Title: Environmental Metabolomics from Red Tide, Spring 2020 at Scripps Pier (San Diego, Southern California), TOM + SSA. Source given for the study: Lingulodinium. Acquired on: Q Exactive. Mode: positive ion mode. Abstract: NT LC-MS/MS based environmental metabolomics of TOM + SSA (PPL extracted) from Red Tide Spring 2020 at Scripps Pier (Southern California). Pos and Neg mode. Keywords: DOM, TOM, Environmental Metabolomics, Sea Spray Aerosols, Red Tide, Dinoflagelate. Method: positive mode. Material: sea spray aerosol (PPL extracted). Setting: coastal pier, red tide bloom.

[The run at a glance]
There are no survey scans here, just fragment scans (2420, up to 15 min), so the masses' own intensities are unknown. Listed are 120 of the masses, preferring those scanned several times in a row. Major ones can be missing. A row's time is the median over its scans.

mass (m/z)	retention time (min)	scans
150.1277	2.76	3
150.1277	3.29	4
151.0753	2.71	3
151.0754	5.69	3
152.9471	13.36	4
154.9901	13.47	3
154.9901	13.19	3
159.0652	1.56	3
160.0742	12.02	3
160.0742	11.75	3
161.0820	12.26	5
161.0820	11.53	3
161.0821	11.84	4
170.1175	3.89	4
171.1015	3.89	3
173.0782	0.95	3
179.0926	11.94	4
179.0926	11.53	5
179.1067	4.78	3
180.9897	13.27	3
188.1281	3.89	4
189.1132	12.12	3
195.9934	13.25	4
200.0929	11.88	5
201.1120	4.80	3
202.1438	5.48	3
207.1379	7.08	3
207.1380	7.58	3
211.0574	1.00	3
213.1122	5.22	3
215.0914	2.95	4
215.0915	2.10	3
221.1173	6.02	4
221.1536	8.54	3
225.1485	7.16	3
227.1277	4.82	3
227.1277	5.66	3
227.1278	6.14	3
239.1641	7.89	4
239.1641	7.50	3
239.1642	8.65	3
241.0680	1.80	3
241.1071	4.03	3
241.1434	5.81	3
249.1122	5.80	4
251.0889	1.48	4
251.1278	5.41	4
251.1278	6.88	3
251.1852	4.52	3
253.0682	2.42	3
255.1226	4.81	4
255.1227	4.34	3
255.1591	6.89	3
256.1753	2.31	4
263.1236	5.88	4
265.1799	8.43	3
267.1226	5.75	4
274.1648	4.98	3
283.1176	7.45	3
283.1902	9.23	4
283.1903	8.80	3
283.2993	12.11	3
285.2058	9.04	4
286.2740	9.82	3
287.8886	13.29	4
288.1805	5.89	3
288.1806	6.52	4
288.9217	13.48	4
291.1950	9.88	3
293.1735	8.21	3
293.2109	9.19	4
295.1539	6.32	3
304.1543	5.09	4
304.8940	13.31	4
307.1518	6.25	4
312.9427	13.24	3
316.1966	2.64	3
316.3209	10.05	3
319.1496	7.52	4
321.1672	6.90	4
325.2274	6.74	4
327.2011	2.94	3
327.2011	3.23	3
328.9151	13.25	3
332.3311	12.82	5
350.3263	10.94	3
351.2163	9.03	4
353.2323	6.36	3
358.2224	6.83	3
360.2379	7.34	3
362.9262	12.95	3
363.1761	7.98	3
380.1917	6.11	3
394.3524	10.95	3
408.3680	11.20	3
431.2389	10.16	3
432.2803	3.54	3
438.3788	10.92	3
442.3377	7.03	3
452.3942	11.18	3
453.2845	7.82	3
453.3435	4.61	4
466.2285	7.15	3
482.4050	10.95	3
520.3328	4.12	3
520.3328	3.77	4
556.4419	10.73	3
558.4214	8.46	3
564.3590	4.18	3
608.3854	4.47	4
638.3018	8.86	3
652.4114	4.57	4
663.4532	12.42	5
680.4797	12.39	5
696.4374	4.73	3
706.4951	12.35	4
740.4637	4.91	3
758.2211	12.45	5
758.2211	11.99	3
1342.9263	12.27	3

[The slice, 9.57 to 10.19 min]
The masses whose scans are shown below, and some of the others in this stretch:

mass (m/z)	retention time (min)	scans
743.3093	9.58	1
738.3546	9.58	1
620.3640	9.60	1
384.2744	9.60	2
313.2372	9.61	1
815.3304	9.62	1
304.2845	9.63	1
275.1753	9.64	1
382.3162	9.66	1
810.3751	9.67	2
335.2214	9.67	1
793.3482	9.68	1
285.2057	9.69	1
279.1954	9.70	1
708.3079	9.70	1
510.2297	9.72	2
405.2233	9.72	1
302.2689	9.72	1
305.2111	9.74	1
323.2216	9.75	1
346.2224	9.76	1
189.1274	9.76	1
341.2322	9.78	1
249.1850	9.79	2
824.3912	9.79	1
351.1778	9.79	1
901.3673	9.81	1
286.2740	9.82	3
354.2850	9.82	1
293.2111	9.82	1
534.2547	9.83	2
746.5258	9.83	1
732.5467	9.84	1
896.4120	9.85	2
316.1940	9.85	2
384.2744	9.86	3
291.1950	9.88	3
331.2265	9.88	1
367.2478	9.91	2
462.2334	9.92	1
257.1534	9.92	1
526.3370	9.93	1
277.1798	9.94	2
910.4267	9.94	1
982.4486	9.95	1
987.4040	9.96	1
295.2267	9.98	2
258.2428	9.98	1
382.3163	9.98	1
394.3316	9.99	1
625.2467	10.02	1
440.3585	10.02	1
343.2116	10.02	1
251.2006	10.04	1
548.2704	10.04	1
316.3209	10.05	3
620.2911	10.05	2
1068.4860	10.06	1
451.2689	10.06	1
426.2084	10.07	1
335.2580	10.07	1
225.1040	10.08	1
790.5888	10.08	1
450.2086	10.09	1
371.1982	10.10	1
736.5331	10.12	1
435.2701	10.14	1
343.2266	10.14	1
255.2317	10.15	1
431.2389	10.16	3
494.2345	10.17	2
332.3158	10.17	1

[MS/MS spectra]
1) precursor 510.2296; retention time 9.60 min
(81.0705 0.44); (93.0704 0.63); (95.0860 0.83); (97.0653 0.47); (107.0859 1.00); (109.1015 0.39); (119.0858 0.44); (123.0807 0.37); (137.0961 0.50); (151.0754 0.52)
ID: Candidate ion formulas, none certain: C29H36NO5S+ 0.19; C23H37NNaO10+ 0.08. Low-mass fragments fit 119.0858 C9H11+, 109.1015 C8H13+, 107.0859 C8H11+, 97.0653 C6H9O+, 95.0860 C7H11+, 93.0704 C7H9+, 81.0705 C6H9+.

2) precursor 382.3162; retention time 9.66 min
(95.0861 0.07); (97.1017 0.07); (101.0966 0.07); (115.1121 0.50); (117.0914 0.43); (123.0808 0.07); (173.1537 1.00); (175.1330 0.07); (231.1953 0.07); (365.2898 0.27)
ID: C19H44NO6+; most likely C19H40O6 as [M+NH4]+. No structure assigned. Class: Organooxygen compounds.
Chance of each structure for C19H40O6 [M+NH4]+: 5,8,11,14-tetramethyl-4,7,10,13,16-pentaoxaicosan-2-ol, CCCCOCC(C)OCC(C)OCC(C)OCC(C)OCC(C)O: 47%; CCCCOC(C)COC(C)COC(C)COC(C)COC(C)CO: 11%; CC(C)COC(C)COC(C)COC(C)COC(C)COC(C)CO: 9%; not listed: 33%
Peaks: 95.0861: C7H11+; 97.1017: C7H13+; 101.0966: C6H13O+; 115.1121: C7H15O+; 117.0914: C6H13O2+; 173.1537: C10H21O2+; 175.1330: C9H19O3+; 365.2898: C19H41O6+ loss of NH3

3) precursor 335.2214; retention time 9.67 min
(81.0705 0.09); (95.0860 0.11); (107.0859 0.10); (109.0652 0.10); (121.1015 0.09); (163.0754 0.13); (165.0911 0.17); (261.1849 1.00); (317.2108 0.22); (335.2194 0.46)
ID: C20H31O4+; most likely C20H30O4 as [M+H]+. No structure assigned.
Peaks: 81.0705: C6H9+; 95.0860: C7H11+; 107.0859: C8H11+; 109.0652: C7H9O+; 163.0754: C10H11O2+; 165.0911: C10H13O2+; 261.1849: C17H25O2+ loss of C3H6O2; 317.2108: C20H29O3+ loss of H2O; 335.2194: C20H31O4+ precursor

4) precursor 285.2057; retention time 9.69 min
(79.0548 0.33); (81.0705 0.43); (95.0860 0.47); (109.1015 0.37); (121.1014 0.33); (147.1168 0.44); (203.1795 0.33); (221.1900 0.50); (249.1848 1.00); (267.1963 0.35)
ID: Ion formula C16H29O4+; adduct and structure open.
Peaks: 79.0548: C6H7+; 81.0705: C6H9+; 95.0860: C7H11+; 109.1015: C8H13+; 147.1168: C11H15+; 203.1795: C15H23+; 221.1900: C15H25O+ loss of CH2O2 + H2O; 249.1848: C16H25O2+ loss of 2 H2O; 267.1963: C16H27O3+ loss of H2O

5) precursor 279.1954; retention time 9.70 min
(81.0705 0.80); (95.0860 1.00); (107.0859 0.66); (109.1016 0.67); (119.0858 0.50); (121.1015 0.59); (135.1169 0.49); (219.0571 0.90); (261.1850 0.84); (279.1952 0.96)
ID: Ion formula C17H27O3+; adduct and structure open.
Peaks: 81.0705: C6H9+; 95.0860: C7H11+; 107.0859: C8H11+; 109.1016: C8H13+; 119.0858: C9H11+; 135.1169: C10H15+; 261.1850: C17H25O2+ loss of H2O; 279.1952: C17H27O3+ precursor

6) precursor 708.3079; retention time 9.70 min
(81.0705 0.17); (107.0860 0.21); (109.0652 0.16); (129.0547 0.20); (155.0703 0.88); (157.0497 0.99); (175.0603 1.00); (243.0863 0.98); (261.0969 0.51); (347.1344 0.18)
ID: Candidate ion formulas, none certain: C31H50NO17+ 0.66. If right, neutral C31H46O17, [M+NH4]+. Under C31H50NO17+: fragments: 347.1344 C15H23O9+, 261.0969 C11H17O7+, 243.0863 C11H15O6+, 175.0603 C7H11O5+, 157.0497 C7H9O4+, 155.0703 C8H11O3+, 129.0547 C6H9O3+, 109.0652 C7H9O+, 107.0860 C8H11+, 81.0705 C6H9+.

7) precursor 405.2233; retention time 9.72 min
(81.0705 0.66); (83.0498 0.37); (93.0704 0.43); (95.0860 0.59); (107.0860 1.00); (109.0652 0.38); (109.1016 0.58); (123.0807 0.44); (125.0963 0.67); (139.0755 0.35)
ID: Tentative composition C21H34NaO6+. Another ion of the same compound would help confirm this.
Peaks: 81.0705: C6H9+; 83.0498: C5H7O+; 93.0704: C7H9+; 95.0860: C7H11+; 107.0860: C8H11+; 109.0652: C7H9O+; 109.1016: C8H13+; 125.0963: C8H13O+; 139.0755: C8H11O2+

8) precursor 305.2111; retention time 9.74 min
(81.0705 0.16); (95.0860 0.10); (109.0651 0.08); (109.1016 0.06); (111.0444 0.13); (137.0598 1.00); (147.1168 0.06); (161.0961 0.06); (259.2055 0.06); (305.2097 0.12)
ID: Ion formula C19H29O3+; adduct and structure open.
Peaks: 81.0705: C6H9+; 95.0860: C7H11+; 109.0651: C7H9O+; 109.1016: C8H13+; 111.0444: C6H7O2+; 137.0598: C8H9O2+; 147.1168: C11H15+; 161.0961: C11H13O+; 259.2055: C18H27O+ loss of CH2O2; 305.2097: C19H29O3+ precursor

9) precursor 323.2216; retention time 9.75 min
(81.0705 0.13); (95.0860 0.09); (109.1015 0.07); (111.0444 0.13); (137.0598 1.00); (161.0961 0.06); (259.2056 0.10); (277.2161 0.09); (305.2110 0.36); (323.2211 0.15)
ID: Level 3: related to the [M+H]+ ion of 5-(1,2,4a,5-tetramethyl-7-oxo-3,4,8,8a-tetrahydro-2H-naphthalen-1-yl)-3-methylpentanoic acid, CC1=CC(=O)CC2C1(C)CCC(C)C2(C)CCC(C)CC(=O)O, with +O -CH2 (+1.9793 Da). Formula C19H30O4, [M+H]+. The link is tentative.
Peaks: 81.0705: C6H9+; 95.0860: C7H11+; 109.1015: C8H13+; 111.0444: C6H7O2+; 137.0598: C8H9O2+; 161.0961: C11H13O+; 259.2056: C18H27O+ loss of CH2O2 + H2O; 305.2110: C19H29O3+ loss of H2O; 323.2211: C19H31O4+ precursor

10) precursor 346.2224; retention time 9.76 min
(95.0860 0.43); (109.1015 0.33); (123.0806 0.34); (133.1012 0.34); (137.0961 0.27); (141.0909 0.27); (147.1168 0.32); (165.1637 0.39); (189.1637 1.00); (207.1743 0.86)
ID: Ion formula C17H32NO6+; adduct and structure open.
Peaks: 95.0860: C7H11+; 109.1015: C8H13+; 141.0909: C8H13O2+; 147.1168: C11H15+; 165.1637: C12H21+; 189.1637: C14H21+; 207.1743: C14H23O+

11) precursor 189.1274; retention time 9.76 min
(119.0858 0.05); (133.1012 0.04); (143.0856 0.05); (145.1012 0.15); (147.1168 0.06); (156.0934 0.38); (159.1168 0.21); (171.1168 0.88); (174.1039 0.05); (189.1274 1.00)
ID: Ion formula C13H17O+; adduct and structure open.
Peaks: 119.0858: C9H11+ loss of C4H6O; 143.0856: C11H11+ loss of C2H6O; 145.1012: C11H13+ loss of C2H4O; 147.1168: C11H15+ loss of C2H2O; 156.0934: C12H12+•; 159.1168: C12H15+ loss of CH2O; 171.1168: C13H15+ loss of H2O; 189.1274: C13H17O+ precursor

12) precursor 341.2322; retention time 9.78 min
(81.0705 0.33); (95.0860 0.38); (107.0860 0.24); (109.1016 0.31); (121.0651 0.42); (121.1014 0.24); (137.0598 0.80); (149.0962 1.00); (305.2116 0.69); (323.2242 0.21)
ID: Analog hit: FA 18:2;O3 | [M+H-H2O]+ | delta +30.0106 | +CH2O. That gives C19H33O5+. The link is tentative.
Peaks: 81.0705: C6H9+; 95.0860: C7H11+; 107.0860: C8H11+; 109.1016: C8H13+; 121.0651: C8H9O+; 305.2116: C19H29O3+ loss of 2 H2O

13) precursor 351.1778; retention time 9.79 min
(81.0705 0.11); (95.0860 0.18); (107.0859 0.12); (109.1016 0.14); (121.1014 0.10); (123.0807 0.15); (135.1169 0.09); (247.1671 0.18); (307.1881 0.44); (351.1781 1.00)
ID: C17H28NaO6+; most likely C17H28O6 as [M+Na]+. No structure assigned.
Peaks: 81.0705: C6H9+; 95.0860: C7H11+; 107.0859: C8H11+; 109.1016: C8H13+; 135.1169: C10H15+; 247.1671: C14H24NaO2+; 307.1881: C16H28NaO4+ loss of CO2; 351.1781: C17H28NaO6+ precursor

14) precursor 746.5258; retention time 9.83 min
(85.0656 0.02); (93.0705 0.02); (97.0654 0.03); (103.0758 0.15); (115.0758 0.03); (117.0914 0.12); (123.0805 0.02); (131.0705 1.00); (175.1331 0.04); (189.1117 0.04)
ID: C36H76NO14+; most likely C36H72O14 as [M+NH4]+. No structure assigned.
Chance of each structure for C36H72O14 [M+NH4]+: CC(O)COC(C)COC(C)COC(C)COC(C)COC(C)COC(C)COC(C)COC(C)COC(C)COC(C)COC(C)C(=O)O (in silico): 10%; CC(O)COC(C)COC(C)COC(C)COC(C)COC(C)COC(C)COC(C)COC(C)COC(C)COC(C)COCCC(=O)O: 5%; not listed: 85%
Peaks: 103.0758: C5H11O2+; 117.0914: C6H13O2+; 131.0705: C6H11O3+; 189.1117: C9H17O4+

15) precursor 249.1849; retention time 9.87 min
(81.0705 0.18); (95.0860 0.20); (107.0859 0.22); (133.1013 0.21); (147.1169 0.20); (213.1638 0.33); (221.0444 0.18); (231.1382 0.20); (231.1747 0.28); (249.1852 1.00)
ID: Ion formula C16H25O2+; adduct and structure open.
Peaks: 81.0705: C6H9+; 95.0860: C7H11+; 107.0859: C8H11+; 147.1169: C11H15+; 213.1638: C16H21+ loss of 2 H2O; 231.1747: C16H23O+ loss of H2O; 249.1852: C16H25O2+ precursor

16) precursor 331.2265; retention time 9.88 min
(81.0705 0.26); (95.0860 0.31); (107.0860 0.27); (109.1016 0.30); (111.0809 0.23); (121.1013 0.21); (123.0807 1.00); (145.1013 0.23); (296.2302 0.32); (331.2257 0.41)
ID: Ion formula C21H31O3+; adduct and structure open.
Peaks: 81.0705: C6H9+; 95.0860: C7H11+; 107.0860: C8H11+; 109.1016: C8H13+; 111.0809: C7H11O+; 145.1013: C11H13+; 331.2257: C21H31O3+ precursor

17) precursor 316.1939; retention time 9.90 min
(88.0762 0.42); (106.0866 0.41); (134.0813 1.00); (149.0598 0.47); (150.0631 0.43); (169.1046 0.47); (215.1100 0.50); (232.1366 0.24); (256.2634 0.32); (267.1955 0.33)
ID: Tentative composition C16H30NO3S+.
Peaks: 88.0762: C4H10NO+; 106.0866: C4H12NO2+; 134.0813: C5H12NO3+; 149.0598: C9H9O2+; 169.1046: C10H17S+; 215.1100: C11H19O2S+; 232.1366: C11H22NO2S+ loss of C5H8O; 267.1955: C16H27O3+ loss of H3NS

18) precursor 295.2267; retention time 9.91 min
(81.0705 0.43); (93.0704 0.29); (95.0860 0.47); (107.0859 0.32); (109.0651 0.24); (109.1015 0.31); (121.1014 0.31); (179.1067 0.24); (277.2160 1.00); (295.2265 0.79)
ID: Ion formula C18H31O3+; adduct and structure open.
Peaks: 81.0705: C6H9+; 93.0704: C7H9+; 95.0860: C7H11+; 107.0859: C8H11+; 109.0651: C7H9O+; 109.1015: C8H13+; 179.1067: C11H15O2+; 277.2160: C18H29O2+ loss of H2O; 295.2265: C18H31O3+ precursor

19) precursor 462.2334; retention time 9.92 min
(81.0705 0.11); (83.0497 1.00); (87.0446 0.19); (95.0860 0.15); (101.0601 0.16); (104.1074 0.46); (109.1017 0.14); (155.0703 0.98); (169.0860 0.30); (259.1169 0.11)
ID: Tentative composition C21H36NO10+.
Peaks: 81.0705: C6H9+; 83.0497: C5H7O+; 87.0446: C4H7O2+; 95.0860: C7H11+; 101.0601: C5H9O2+; 109.1017: C8H13+; 155.0703: C8H11O3+; 169.0860: C9H13O3+

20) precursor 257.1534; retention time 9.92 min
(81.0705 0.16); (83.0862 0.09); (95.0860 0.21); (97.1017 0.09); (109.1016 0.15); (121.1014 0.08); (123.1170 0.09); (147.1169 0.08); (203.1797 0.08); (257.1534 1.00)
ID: Ion formula C17H21O2+; adduct and structure open.
Peaks: 81.0705: C6H9+; 83.0862: C6H11+; 95.0860: C7H11+; 97.1017: C7H13+; 109.1016: C8H13+; 123.1170: C9H15+; 147.1169: C11H15+; 257.1534: C17H21O2+ precursor

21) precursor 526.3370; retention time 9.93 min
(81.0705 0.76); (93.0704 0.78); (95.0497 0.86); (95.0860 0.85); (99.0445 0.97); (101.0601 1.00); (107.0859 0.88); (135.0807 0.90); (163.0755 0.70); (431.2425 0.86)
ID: C28H48NO8+; most likely C28H44O8 as [M+NH4]+. No structure assigned.
Peaks: 81.0705: C6H9+; 93.0704: C7H9+; 95.0497: C6H7O+; 95.0860: C7H11+; 99.0445: C5H7O2+; 101.0601: C5H9O2+; 107.0859: C8H11+; 163.0755: C10H11O2+; 431.2425: C25H35O6+

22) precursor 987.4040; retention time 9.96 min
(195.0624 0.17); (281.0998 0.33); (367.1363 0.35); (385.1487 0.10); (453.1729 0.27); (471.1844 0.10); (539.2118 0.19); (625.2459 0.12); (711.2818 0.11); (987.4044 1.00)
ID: C44H68NaO23+; most likely C44H68O23 as [M+Na]+. No structure assigned. Class: Carboxylic acids and derivatives.
Chance of each structure for C44H68O23 [M+Na]+: CC(O)CC(=O)OC(C)CC(=O)OC(C)CC(=O)OC(C)CC(=O)OC(C)CC(=O)OC(C)CC(=O)OC(C)CC(=O)OC(C)CC(=O)OC(C)CC(=O)OC(C)CC(=O)OC(C)CC(=O)O (in silico): 20%; not listed: 80%
Peaks: 195.0624: C8H12NaO4+; 281.0998: C12H18NaO6+; 367.1363: C16H24NaO8+; 385.1487: C16H26NaO9+; 453.1729: C20H30NaO10+; 471.1844: C20H32NaO11+; 625.2459: C28H42NaO14+; 987.4044: C44H68NaO23+ precursor

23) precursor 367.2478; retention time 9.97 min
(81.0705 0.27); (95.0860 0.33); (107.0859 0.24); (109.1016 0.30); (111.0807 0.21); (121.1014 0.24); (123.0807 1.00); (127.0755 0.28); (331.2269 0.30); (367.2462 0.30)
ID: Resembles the [M+H-H2O]+ spectrum of FA 18:2;O3 (m/z 311.2217); the precursor differs by +C3H4O. Ion formula C21H35O5+. The formula is firmer than the structure.
Peaks: 81.0705: C6H9+; 95.0860: C7H11+; 107.0859: C8H11+; 109.1016: C8H13+; 111.0807: C7H11O+; 331.2269: C21H31O3+ loss of 2 H2O; 367.2462: C21H35O5+ precursor

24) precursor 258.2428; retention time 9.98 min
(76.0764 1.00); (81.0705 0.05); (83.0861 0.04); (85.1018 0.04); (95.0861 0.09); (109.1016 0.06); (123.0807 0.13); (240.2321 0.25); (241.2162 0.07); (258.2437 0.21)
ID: Lauric isopropanolamide, C15H31NO2, [M+H]+, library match (level 2). SMILES CCCCCCCCCCCC(=O)NCC(C)O Branching and double-bond position are not determined by this spectrum. Compound class: Fatty Acyls.
Peaks: 76.0764: C3H10NO+; 81.0705: C6H9+; 83.0861: C6H11+; 85.1018: C6H13+; 95.0861: C7H11+; 109.1016: C8H13+; 240.2321: C15H30NO+ loss of H2O; 241.2162: C15H29O2+ loss of NH3; 258.2437: C15H32NO2+ precursor

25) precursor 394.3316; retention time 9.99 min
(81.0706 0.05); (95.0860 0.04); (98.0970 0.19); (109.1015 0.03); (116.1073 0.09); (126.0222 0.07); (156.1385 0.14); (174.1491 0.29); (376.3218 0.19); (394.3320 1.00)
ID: C24H44NO3+; most likely C24H43NO3 as [M+H]+. No structure assigned.
Peaks: 81.0706: C6H9+; 95.0860: C7H11+; 98.0970: C6H12N+; 109.1015: C8H13+; 116.1073: C6H14NO+; 156.1385: C9H18NO+; 174.1491: C9H20NO2+; 376.3218: C24H42NO2+ loss of H2O; 394.3320: C24H44NO3+ precursor

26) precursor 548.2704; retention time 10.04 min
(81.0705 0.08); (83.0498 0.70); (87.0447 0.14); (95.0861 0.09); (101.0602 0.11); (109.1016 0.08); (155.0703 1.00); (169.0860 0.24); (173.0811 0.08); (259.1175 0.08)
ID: C25H42NO12+; most likely C25H38O12 as [M+NH4]+. No structure assigned.
Peaks: 81.0705: C6H9+; 83.0498: C5H7O+; 87.0447: C4H7O2+; 95.0861: C7H11+; 101.0602: C5H9O2+; 109.1016: C8H13+; 155.0703: C8H11O3+; 169.0860: C9H13O3+; 173.0811: C8H13O4+; 259.1175: C12H19O6+

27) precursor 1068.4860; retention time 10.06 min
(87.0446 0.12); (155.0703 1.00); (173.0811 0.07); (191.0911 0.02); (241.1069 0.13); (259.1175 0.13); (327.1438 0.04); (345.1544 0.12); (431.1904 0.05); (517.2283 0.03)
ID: C48H78NO25+; most likely C48H74O25 as [M+NH4]+. No structure assigned. Class: Carboxylic acids and derivatives.
Chance of each structure for C48H74O25 [M+NH4]+: CC(O)CC(=O)OC(C)CC(=O)OC(C)CC(=O)OC(C)CC(=O)OC(C)CC(=O)OC(C)CC(=O)OC(C)CC(=O)OC(C)CC(=O)OC(C)CC(=O)OC(C)CC(=O)OC(C)CC(=O)OC(C)CC(=O)O (in silico): 21%; not listed: 79%
Peaks: 87.0446: C4H7O2+; 155.0703: C8H11O3+; 173.0811: C8H13O4+; 241.1069: C12H17O5+; 259.1175: C12H19O6+; 327.1438: C16H23O7+; 345.1544: C16H25O8+

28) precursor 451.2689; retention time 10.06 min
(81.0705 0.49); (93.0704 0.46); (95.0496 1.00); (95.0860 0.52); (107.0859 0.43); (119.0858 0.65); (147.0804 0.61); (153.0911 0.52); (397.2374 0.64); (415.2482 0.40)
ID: Ion formula C25H39O7+; adduct and structure open.
Peaks: 81.0705: C6H9+; 93.0704: C7H9+; 95.0496: C6H7O+; 95.0860: C7H11+; 107.0859: C8H11+; 119.0858: C9H11+; 147.0804: C10H11O+; 153.0911: C9H13O2+; 397.2374: C25H33O4+ loss of 3 H2O; 415.2482: C25H35O5+ loss of 2 H2O

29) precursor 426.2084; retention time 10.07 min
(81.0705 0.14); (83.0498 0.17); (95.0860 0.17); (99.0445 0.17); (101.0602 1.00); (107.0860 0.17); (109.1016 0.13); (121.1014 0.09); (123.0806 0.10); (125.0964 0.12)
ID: Low-mass fragments fit 125.0964 C8H13O+, 109.1016 C8H13+, 107.0860 C8H11+, 101.0602 C5H9O2+, 99.0445 C5H7O2+, 95.0860 C7H11+, 83.0498 C5H7O+, 81.0705 C6H9+.

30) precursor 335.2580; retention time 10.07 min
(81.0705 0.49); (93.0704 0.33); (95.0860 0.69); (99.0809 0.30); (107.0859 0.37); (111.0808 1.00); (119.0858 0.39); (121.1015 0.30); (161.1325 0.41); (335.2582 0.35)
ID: Ion formula C21H35O3+; adduct and structure open. May be an in-source fragment.
Peaks: 81.0705: C6H9+; 93.0704: C7H9+; 95.0860: C7H11+; 99.0809: C6H11O+; 107.0859: C8H11+; 111.0808: C7H11O+; 119.0858: C9H11+; 161.1325: C12H17+; 335.2582: C21H35O3+ precursor

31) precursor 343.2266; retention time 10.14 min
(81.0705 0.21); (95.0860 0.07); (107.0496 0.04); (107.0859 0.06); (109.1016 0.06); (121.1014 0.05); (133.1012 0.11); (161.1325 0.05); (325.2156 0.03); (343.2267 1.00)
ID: Ion formula C22H31O3+; adduct and structure open.
Chance of each structure: Iloprost, CC#CCC(C)C(O)C=CC1C(O)CC2CC(=CCCCC(=O)O)CC21 as [M+H-H2O]+: 15%; CC(C(=O)O)C1CCC2C3C=CC4=CC(=O)CCC4(C)C3CCC12C as [M+H]+: 6%; 20-(oxiren-2-yl)icosa-11,13,15,17,19-pentaenoic acid, O=C(O)CCCCCCCCCC=CC=CC=CC=CC=CC1=CO1 as [M+H]+: 3%; not listed: 76%
Peaks: 81.0705: C6H9+; 95.0860: C7H11+; 107.0496: C7H7O+; 107.0859: C8H11+; 109.1016: C8H13+; 161.1325: C12H17+; 343.2267: C22H31O3+ precursor

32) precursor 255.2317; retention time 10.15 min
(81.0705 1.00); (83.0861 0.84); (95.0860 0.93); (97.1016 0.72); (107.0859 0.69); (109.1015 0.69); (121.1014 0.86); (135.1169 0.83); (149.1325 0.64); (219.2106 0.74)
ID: Ion formula C16H31O2+; adduct and structure open. Class: Fatty Acyls.
Peaks: 81.0705: C6H9+; 83.0861: C6H11+; 95.0860: C7H11+; 97.1016: C7H13+; 107.0859: C8H11+; 109.1015: C8H13+; 135.1169: C10H15+; 219.2106: C16H27+ loss of 2 H2O

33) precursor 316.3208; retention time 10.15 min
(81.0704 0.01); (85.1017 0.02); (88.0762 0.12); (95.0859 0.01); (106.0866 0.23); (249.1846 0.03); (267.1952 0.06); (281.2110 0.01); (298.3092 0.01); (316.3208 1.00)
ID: Ion formula C19H42NO2+; adduct and structure open. Class: Fatty Acyls.
Peaks: 85.1017: C6H13+; 316.3208: C19H42NO2+ precursor

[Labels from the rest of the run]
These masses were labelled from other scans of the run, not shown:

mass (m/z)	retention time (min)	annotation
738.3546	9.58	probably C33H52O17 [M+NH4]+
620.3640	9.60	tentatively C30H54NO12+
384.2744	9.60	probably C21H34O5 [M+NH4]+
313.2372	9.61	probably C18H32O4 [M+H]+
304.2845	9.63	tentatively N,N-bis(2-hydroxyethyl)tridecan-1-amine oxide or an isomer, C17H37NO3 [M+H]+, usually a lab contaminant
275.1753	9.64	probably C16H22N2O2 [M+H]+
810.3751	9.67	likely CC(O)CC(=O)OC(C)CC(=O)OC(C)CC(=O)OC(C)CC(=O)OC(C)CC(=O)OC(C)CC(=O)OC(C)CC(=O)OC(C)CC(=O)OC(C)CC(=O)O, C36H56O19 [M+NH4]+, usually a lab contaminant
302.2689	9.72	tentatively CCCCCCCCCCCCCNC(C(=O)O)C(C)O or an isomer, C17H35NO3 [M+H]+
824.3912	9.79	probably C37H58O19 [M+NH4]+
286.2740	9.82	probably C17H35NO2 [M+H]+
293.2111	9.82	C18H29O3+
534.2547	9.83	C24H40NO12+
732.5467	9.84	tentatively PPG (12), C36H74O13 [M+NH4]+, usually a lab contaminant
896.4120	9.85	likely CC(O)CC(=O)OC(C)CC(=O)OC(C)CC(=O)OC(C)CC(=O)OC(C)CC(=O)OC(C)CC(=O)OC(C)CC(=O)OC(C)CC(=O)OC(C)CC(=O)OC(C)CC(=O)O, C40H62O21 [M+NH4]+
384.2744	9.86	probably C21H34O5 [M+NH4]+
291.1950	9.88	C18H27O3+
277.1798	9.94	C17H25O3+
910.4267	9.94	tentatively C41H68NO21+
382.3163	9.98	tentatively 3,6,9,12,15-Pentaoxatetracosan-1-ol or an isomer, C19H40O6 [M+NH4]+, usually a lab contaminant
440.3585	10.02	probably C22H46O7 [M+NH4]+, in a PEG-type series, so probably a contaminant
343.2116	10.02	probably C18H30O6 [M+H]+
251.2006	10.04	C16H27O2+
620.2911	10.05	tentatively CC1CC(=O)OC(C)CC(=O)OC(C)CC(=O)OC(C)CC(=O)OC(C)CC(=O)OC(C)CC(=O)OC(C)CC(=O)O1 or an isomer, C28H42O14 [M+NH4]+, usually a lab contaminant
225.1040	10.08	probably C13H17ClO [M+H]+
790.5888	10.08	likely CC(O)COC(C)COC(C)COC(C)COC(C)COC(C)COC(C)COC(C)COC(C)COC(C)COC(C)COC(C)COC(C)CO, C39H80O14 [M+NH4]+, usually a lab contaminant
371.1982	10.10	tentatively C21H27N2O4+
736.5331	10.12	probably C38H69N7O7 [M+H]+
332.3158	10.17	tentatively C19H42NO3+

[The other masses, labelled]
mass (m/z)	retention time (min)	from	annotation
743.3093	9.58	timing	probably [M+Na]+ of the molecule that gives 738.3546 (C33H52O17)
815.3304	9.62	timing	probably [M+Na]+ of the molecule that gives 810.3751 (C36H56O19), usually a lab contaminant
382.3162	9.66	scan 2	probably C19H40O6 [M+NH4]+
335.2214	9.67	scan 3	probably C20H30O4 [M+H]+
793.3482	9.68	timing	probably [M+H]+ of the molecule that gives 810.3751 (C36H56O19), usually a lab contaminant
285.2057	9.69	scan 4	C16H29O4+
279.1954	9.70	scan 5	C17H27O3+
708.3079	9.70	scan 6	not assigned
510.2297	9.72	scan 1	not assigned
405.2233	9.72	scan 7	tentatively C21H34NaO6+
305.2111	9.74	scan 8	C19H29O3+
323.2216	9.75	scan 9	probably C19H30O4 [M+H]+
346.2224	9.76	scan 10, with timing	probably [M+NH4]+ of the molecule that gives 351.1778 (C17H28O6)
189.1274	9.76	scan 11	C13H17O+
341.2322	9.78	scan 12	C19H33O5+
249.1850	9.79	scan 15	C16H25O2+
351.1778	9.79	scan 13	probably C17H28O6 [M+Na]+
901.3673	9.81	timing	probably [M+Na]+ of the molecule that gives 896.4120 (C40H62O21)
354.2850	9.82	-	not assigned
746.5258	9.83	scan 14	probably C36H72O14 [M+NH4]+
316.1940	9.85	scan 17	tentatively C16H30NO3S+
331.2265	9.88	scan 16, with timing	probably [M+H-2H2O]+ of the molecule that gives 384.2744 (C21H34O5)
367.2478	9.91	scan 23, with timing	probably [M+H]+ of the molecule that gives 384.2744 (C21H34O5)
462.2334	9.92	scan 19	tentatively C21H36NO10+
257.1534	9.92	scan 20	C17H21O2+
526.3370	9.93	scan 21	probably C28H44O8 [M+NH4]+
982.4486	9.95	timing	probably [M+NH4]+ of the molecule that gives 987.4040 (C44H68O23)
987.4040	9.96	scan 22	probably C44H68O23 [M+Na]+
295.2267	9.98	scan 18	C18H31O3+
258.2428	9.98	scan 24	putatively Lauric isopropanolamide or an isomer, C15H31NO2 [M+H]+
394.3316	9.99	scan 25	probably C24H43NO3 [M+H]+
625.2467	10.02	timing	probably [M+Na]+ of the molecule that gives 620.2911 (C28H42O14), usually a lab contaminant
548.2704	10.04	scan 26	probably C25H38O12 [M+NH4]+
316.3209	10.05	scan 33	C19H42NO2+
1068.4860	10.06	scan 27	probably C48H74O25 [M+NH4]+
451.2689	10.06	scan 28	C25H39O7+
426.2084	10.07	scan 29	not assigned
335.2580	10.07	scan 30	C21H35O3+
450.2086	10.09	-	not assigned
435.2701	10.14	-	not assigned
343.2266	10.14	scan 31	C22H31O3+
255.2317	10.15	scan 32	C16H31O2+
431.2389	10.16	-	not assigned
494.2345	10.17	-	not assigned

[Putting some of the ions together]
- At 9.58 min, 2 masses probably come from one molecule, C33H52O17: 738.3546 [M+NH4]+ and 743.3093 [M+Na]+.
- At 9.67 min, 3 masses probably come from one molecule, likely CC(O)CC(=O)OC(C)CC(=O)OC(C)CC(=O)OC(C)CC(=O)OC(C)CC(=O)OC(C)CC(=O)OC(C)CC(=O)OC(C)CC(=O)OC(C)CC(=O)O (C36H56O19), usually a lab contaminant: 810.3751 [M+NH4]+, 793.3482 [M+H]+ and 815.3304 [M+Na]+.
- At 9.79 min, 2 masses probably come from one molecule, C17H28O6: 351.1778 [M+Na]+ and 346.2224 [M+NH4]+.
- At 9.85 min, 2 masses probably come from one molecule, likely CC(O)CC(=O)OC(C)CC(=O)OC(C)CC(=O)OC(C)CC(=O)OC(C)CC(=O)OC(C)CC(=O)OC(C)CC(=O)OC(C)CC(=O)OC(C)CC(=O)OC(C)CC(=O)O (C40H62O21): 896.4120 [M+NH4]+ and 901.3673 [M+Na]+.
- At 9.86 min, 3 masses probably come from one molecule, C21H34O5: 384.2744 [M+NH4]+, 367.2478 [M+H]+ and 331.2265 [M+H-2H2O]+.
- At 9.96 min, 2 masses probably come from one molecule, C44H68O23: 987.4040 [M+Na]+ and 982.4486 [M+NH4]+.
- At 10.05 min, 2 masses probably come from one molecule, tentatively CC1CC(=O)OC(C)CC(=O)OC(C)CC(=O)OC(C)CC(=O)OC(C)CC(=O)OC(C)CC(=O)OC(C)CC(=O)O1 or an isomer (C28H42O14), usually a lab contaminant: 620.2911 [M+NH4]+ and 625.2467 [M+Na]+.